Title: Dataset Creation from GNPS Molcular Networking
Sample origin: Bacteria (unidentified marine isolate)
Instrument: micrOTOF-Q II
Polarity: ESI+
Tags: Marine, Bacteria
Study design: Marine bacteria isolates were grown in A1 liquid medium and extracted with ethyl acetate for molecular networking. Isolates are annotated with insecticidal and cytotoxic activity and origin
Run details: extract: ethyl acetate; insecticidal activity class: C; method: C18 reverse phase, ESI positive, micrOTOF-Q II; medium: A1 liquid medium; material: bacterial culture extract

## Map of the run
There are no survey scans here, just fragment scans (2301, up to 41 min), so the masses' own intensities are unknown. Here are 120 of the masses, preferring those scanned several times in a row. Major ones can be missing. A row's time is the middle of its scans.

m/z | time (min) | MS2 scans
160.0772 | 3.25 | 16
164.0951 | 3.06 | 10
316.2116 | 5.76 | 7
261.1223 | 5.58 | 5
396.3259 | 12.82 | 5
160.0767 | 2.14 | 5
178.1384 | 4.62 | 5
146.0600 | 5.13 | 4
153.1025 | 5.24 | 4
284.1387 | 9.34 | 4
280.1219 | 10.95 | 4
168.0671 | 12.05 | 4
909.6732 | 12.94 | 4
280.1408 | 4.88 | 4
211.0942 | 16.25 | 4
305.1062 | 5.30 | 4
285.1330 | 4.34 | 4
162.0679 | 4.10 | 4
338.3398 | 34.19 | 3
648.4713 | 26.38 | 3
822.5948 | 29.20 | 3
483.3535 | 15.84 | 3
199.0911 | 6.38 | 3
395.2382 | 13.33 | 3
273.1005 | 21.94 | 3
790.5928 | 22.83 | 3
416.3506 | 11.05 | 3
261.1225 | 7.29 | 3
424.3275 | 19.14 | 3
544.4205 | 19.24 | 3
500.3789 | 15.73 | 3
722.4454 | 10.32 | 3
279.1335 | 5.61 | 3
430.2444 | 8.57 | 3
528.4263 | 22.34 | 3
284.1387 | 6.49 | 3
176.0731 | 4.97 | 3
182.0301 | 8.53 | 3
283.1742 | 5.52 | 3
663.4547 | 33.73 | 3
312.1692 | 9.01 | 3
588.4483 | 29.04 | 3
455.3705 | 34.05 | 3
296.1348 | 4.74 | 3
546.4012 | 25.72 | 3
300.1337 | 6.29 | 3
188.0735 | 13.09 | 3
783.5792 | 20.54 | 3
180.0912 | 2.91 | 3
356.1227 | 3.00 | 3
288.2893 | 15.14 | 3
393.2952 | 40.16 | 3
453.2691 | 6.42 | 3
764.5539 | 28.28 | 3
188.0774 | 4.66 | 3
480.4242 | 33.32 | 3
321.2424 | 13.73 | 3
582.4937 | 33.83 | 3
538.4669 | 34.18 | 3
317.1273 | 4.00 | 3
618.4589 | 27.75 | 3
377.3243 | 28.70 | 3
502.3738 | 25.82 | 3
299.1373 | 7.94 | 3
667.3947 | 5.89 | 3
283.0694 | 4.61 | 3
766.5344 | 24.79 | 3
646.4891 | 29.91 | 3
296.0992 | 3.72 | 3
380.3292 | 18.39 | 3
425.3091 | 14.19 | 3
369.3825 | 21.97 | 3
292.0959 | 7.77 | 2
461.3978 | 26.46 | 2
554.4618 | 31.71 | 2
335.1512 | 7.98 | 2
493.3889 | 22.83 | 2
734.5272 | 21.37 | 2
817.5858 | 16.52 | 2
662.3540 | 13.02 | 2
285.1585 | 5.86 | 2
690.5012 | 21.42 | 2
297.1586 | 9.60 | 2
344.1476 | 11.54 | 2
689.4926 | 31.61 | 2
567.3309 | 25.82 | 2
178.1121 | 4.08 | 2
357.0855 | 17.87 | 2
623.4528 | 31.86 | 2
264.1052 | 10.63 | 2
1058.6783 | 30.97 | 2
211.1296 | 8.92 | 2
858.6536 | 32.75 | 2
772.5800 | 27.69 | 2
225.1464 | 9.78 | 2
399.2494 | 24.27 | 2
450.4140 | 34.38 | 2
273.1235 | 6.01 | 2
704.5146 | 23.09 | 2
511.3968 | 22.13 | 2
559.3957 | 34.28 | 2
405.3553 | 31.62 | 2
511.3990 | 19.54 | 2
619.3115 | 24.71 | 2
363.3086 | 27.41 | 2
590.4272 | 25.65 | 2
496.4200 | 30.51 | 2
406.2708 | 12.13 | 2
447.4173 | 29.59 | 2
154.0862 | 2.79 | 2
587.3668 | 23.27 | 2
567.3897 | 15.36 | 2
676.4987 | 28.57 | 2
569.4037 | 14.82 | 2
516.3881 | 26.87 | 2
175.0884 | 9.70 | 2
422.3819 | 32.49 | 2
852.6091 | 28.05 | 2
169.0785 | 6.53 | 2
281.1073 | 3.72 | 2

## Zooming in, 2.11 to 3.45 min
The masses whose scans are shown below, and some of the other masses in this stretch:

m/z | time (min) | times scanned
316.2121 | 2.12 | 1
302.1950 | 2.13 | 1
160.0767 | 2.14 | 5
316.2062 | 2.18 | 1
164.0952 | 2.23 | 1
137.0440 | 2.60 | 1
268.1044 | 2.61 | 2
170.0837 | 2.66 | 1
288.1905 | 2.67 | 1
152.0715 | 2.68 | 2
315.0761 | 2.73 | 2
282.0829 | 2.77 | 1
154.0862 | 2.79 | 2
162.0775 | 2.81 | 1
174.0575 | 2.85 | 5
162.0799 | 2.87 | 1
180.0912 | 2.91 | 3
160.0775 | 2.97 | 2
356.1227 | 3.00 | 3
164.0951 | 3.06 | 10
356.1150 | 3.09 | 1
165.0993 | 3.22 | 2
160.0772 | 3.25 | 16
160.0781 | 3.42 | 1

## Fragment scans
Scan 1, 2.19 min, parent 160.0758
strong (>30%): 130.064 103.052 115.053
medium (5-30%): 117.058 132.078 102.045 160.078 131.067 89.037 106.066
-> Composition C10H10NO+; not identified further. Confidence 0.92.
Fragment ions:
- 89.037 C7H5+
- 103.052 C8H7+
- 106.066 C7H8N+
- 115.053 C9H7+
- 130.064 C9H8N+
- 132.078 C9H10N+

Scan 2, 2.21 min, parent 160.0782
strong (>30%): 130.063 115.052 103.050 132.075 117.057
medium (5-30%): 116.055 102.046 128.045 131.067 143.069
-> Likely formula C10H9NO ([M+H]+, ion C10H10NO+). Confidence 0.76.
Fragment ions:
- 115.052 C9H7+
- 130.063 C9H8N+

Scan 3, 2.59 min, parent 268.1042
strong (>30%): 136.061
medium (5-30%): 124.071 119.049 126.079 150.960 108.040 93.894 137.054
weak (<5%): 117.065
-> Ion formula probably C10H14N5O4+. Confidence 0.74.
Structure candidates for C10H13N5O4 [M+H]+, most likely first:
- 2-(6-aminopurin-9-yl)-5-methoxyoxolane-3,4-diol, COC1OC(n2cnc3c(N)ncnc32)C(O)C1O 0.13
- Adenosine, Nc1ncnc2c1ncn2C1OC(CO)C(O)C1O 0.05
- none of these 0.82
Fragment ions:
- 117.065 C4H9N2O2+
- 136.061 C5H6N5+
- 137.054 C3H9N2O4+

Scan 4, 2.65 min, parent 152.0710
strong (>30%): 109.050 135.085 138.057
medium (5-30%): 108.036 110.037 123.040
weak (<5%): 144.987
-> Ion formula probably C8H10NO2+. Confidence 0.74.

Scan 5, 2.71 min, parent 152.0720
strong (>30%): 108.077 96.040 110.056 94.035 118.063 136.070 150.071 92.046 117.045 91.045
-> Ion formula probably C8H10NO2+. A better scan would help confirm this. Some main peaks are unassigned, so the spectrum may be mixed.

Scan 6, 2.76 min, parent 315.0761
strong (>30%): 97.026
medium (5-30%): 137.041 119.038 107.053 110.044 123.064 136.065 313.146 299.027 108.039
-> Tentative formulas, best first: C11H15N4O5S+, score 0.12.

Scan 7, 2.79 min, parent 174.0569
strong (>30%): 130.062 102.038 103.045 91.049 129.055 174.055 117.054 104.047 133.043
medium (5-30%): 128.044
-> Ion formula probably C10H8NO2+. A better scan would help confirm this. Some main peaks are unassigned, so the spectrum may be mixed.

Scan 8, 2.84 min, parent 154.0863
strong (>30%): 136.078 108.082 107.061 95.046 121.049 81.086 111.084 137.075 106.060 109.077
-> Composition C8H12NO2+; not identified further. Some main peaks are unassigned, so the spectrum may be mixed.

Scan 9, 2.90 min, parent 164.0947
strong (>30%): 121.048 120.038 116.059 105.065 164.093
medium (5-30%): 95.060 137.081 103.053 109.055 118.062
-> Ion formula probably C7H10N5+. A better scan would help confirm this. Some main peaks are unassigned, so the spectrum may be mixed.

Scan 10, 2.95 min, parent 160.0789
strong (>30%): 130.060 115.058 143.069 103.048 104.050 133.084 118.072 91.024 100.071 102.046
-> Precursor loses CH3NO to 115.058.

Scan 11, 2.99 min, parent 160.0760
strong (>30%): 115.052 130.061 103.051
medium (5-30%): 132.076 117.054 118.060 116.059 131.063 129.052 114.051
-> Ion formula probably C10H10NO+. A better scan would help confirm this. Some main peaks are unassigned, so the spectrum may be mixed.

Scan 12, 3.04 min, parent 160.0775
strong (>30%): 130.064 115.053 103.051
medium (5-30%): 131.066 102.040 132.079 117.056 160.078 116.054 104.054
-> Likely formula C10H9NO ([M+H]+, ion C10H10NO+). Confidence 0.76.
Fragment ions:
- 115.053 C9H7+
- 130.064 C9H8N+
- 132.079 C9H10N+

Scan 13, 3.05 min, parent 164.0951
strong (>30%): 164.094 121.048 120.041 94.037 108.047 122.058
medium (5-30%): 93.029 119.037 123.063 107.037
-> Ion formula probably C7H10N5+. A better scan would help confirm this. Some main peaks are unassigned, so the spectrum may be mixed.

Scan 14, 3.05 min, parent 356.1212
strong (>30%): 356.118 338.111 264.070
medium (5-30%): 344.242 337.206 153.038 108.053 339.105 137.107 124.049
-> Precursor loses H2O to 338.111, C8H13NO5 to 153.038. Small ions: 137.107 C8H13N2+. Tentative formulas, best first: C19H16F2N3O2+, score 0.50.

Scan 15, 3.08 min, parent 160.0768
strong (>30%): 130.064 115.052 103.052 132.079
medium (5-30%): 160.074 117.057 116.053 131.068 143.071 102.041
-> Likely formula C10H9NO ([M+H]+, ion C10H10NO+). Confidence 0.76.
Fragment ions:
- 103.052 C8H7+
- 130.064 C9H8N+
- 132.079 C9H10N+
- 160.074 precursor

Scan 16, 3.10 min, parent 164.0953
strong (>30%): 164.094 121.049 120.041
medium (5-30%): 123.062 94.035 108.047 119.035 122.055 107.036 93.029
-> Ion formula probably C7H10N5+. A better scan would help confirm this. Confidence 0.71.
Structure candidates for C7H9N5 [M+H]+, most likely first:
- 6-dimethylaminopurine, CN(C)c1ncnc2nc[nH]c12 0.33
- none of these 0.67
Fragment ions:
- 107.036 C4H3N4+
- 119.035 C5H3N4+
- 121.049 C5H5N4+
- 164.094 precursor

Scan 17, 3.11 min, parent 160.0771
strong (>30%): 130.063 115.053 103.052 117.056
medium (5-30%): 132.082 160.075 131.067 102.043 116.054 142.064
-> Likely formula C10H9NO ([M+H]+, ion C10H10NO+). Confidence 0.76.
Fragment ions:
- 103.052 C8H7+
- 115.053 C9H7+
- 130.063 C9H8N+
- 142.064 C10H8N+
- 160.075 precursor

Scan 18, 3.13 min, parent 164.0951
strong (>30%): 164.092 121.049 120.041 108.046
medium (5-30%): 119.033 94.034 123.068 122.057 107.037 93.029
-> Likely formula C7H9N5 ([M+H]+, ion C7H10N5+). A better scan would help confirm this. Confidence 0.81.
Structure candidates for C7H9N5 [M+H]+, most likely first:
- 6-dimethylaminopurine, CN(C)c1ncnc2nc[nH]c12 0.26
- none of these 0.74
Fragment ions:
- 119.033 C5H3N4+
- 121.049 C5H5N4+
- 164.092 precursor

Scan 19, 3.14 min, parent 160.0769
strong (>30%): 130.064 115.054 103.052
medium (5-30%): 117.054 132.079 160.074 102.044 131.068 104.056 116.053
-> Likely formula C10H9NO ([M+H]+, ion C10H10NO+). Confidence 0.76.
Fragment ions:
- 115.054 C9H7+
- 130.064 C9H8N+
- 132.079 C9H10N+

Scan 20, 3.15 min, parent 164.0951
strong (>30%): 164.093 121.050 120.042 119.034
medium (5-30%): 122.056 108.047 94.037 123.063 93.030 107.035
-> Likely formula C7H9N5 ([M+H]+, ion C7H10N5+). A better scan would help confirm this. Confidence 0.81.
Structure candidates for C7H9N5 [M+H]+, most likely first:
- 6-dimethylaminopurine, CN(C)c1ncnc2nc[nH]c12 0.26
- none of these 0.74
Fragment ions:
- 107.035 C4H3N4+
- 119.034 C5H3N4+
- 121.050 C5H5N4+
- 164.093 precursor

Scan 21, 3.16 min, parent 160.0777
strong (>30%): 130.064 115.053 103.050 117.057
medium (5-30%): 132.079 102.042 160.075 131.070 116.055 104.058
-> Likely formula C10H9NO ([M+H]+, ion C10H10NO+). Confidence 0.76.
Fragment ions:
- 115.053 C9H7+
- 130.064 C9H8N+
- 132.079 C9H10N+
- 160.075 precursor

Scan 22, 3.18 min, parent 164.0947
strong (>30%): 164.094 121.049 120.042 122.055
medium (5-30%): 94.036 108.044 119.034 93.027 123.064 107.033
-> Likely formula C7H9N5 ([M+H]+, ion C7H10N5+). A better scan would help confirm this. Confidence 0.83.
Structure candidates for C7H9N5 [M+H]+, most likely first:
- 6-dimethylaminopurine, CN(C)c1ncnc2nc[nH]c12 0.26
- none of these 0.74
Fragment ions:
- 119.034 C5H3N4+
- 121.049 C5H5N4+
- 123.064 C5H7N4+
- 164.094 precursor

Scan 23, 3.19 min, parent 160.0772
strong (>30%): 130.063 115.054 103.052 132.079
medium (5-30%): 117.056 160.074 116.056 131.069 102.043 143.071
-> Likely formula C10H9NO ([M+H]+, ion C10H10NO+). Confidence 0.76.
Fragment ions:
- 115.054 C9H7+
- 130.063 C9H8N+
- 132.079 C9H10N+
- 160.074 precursor

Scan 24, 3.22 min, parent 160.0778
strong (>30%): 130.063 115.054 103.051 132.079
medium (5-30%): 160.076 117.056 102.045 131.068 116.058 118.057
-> Likely formula C10H9NO ([M+H]+, ion C10H10NO+). Confidence 0.76.
Fragment ions:
- 115.054 C9H7+
- 130.063 C9H8N+
- 132.079 C9H10N+
- 160.076 precursor

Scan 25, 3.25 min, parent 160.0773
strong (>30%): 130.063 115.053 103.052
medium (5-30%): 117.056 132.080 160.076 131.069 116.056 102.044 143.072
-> Likely formula C10H9NO ([M+H]+, ion C10H10NO+). Confidence 0.76.
Fragment ions:
- 115.053 C9H7+
- 130.063 C9H8N+
- 132.080 C9H10N+
- 160.076 precursor

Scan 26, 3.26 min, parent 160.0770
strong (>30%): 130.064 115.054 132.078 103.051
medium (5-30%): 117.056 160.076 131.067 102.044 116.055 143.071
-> Likely formula C10H9NO ([M+H]+, ion C10H10NO+). Confidence 0.76.
Fragment ions:
- 115.054 C9H7+
- 130.064 C9H8N+
- 132.078 C9H10N+
- 160.076 precursor

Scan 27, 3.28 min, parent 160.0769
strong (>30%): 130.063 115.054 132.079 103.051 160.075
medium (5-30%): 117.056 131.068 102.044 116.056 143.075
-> Likely formula C10H9NO ([M+H]+, ion C10H10NO+). Confidence 0.76.
Fragment ions:
- 115.054 C9H7+
- 130.063 C9H8N+
- 132.079 C9H10N+
- 160.075 precursor

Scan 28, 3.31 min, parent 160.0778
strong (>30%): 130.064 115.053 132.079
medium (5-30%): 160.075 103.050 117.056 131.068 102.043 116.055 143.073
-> Likely formula C10H9NO ([M+H]+, ion C10H10NO+). Confidence 0.76.
Fragment ions:
- 115.053 C9H7+
- 130.064 C9H8N+
- 132.079 C9H10N+
- 160.075 precursor

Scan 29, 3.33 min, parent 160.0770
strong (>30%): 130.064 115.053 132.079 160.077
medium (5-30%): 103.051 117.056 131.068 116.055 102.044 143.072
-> Likely formula C10H9NO ([M+H]+, ion C10H10NO+). Confidence 0.76.
Fragment ions:
- 115.053 C9H7+
- 130.064 C9H8N+
- 132.079 C9H10N+
- 160.077 precursor

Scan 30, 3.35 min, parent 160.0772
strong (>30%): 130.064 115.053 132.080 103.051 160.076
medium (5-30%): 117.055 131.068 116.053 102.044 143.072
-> Likely formula C10H9NO ([M+H]+, ion C10H10NO+). Confidence 0.76.
Fragment ions:
- 115.053 C9H7+
- 130.064 C9H8N+
- 132.080 C9H10N+
- 160.076 precursor

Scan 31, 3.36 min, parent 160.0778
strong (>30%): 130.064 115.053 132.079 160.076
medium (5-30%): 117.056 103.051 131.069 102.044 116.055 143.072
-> Likely formula C10H9NO ([M+H]+, ion C10H10NO+). Confidence 0.76.
Fragment ions:
- 115.053 C9H7+
- 130.064 C9H8N+
- 132.079 C9H10N+
- 160.076 precursor

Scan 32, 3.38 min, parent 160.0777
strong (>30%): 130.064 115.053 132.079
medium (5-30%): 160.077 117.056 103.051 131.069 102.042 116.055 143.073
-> Likely formula C10H9NO ([M+H]+, ion C10H10NO+). Confidence 0.76.
Fragment ions:
- 115.053 C9H7+
- 130.064 C9H8N+
- 132.079 C9H10N+
- 160.077 precursor

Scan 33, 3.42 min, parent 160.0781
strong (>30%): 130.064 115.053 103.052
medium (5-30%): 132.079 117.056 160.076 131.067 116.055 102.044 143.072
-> Likely formula C10H9NO ([M+H]+, ion C10H10NO+). Confidence 0.76.
Fragment ions:
- 115.053 C9H7+
- 130.064 C9H8N+
- 132.079 C9H10N+
- 160.076 precursor

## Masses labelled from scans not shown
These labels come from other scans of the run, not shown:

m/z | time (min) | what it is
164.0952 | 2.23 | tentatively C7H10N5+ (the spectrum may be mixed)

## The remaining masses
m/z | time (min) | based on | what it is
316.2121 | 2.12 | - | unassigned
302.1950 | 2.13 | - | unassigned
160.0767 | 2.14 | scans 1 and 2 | probably C10H9NO [M+H]+
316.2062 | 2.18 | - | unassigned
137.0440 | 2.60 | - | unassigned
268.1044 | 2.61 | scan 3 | tentatively C10H14N5O4+
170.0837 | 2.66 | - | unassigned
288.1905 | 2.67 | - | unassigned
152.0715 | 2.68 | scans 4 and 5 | tentatively C8H10NO2+
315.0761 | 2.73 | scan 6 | unassigned
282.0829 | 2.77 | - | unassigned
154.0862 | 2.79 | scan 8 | probably C8H12NO2+ (the spectrum may be mixed)
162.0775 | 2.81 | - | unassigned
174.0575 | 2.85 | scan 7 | tentatively C10H8NO2+ (the spectrum may be mixed)
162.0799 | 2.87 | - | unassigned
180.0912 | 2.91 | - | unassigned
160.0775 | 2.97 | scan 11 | tentatively C10H10NO+ (the spectrum may be mixed)
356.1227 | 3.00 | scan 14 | unassigned
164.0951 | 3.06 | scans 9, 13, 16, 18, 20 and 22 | probably C7H9N5 [M+H]+
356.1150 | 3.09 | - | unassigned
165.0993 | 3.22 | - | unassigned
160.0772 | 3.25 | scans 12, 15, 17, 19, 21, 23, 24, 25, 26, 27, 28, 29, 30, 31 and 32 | probably C10H9NO [M+H]+
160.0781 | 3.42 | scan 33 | probably C10H9NO [M+H]+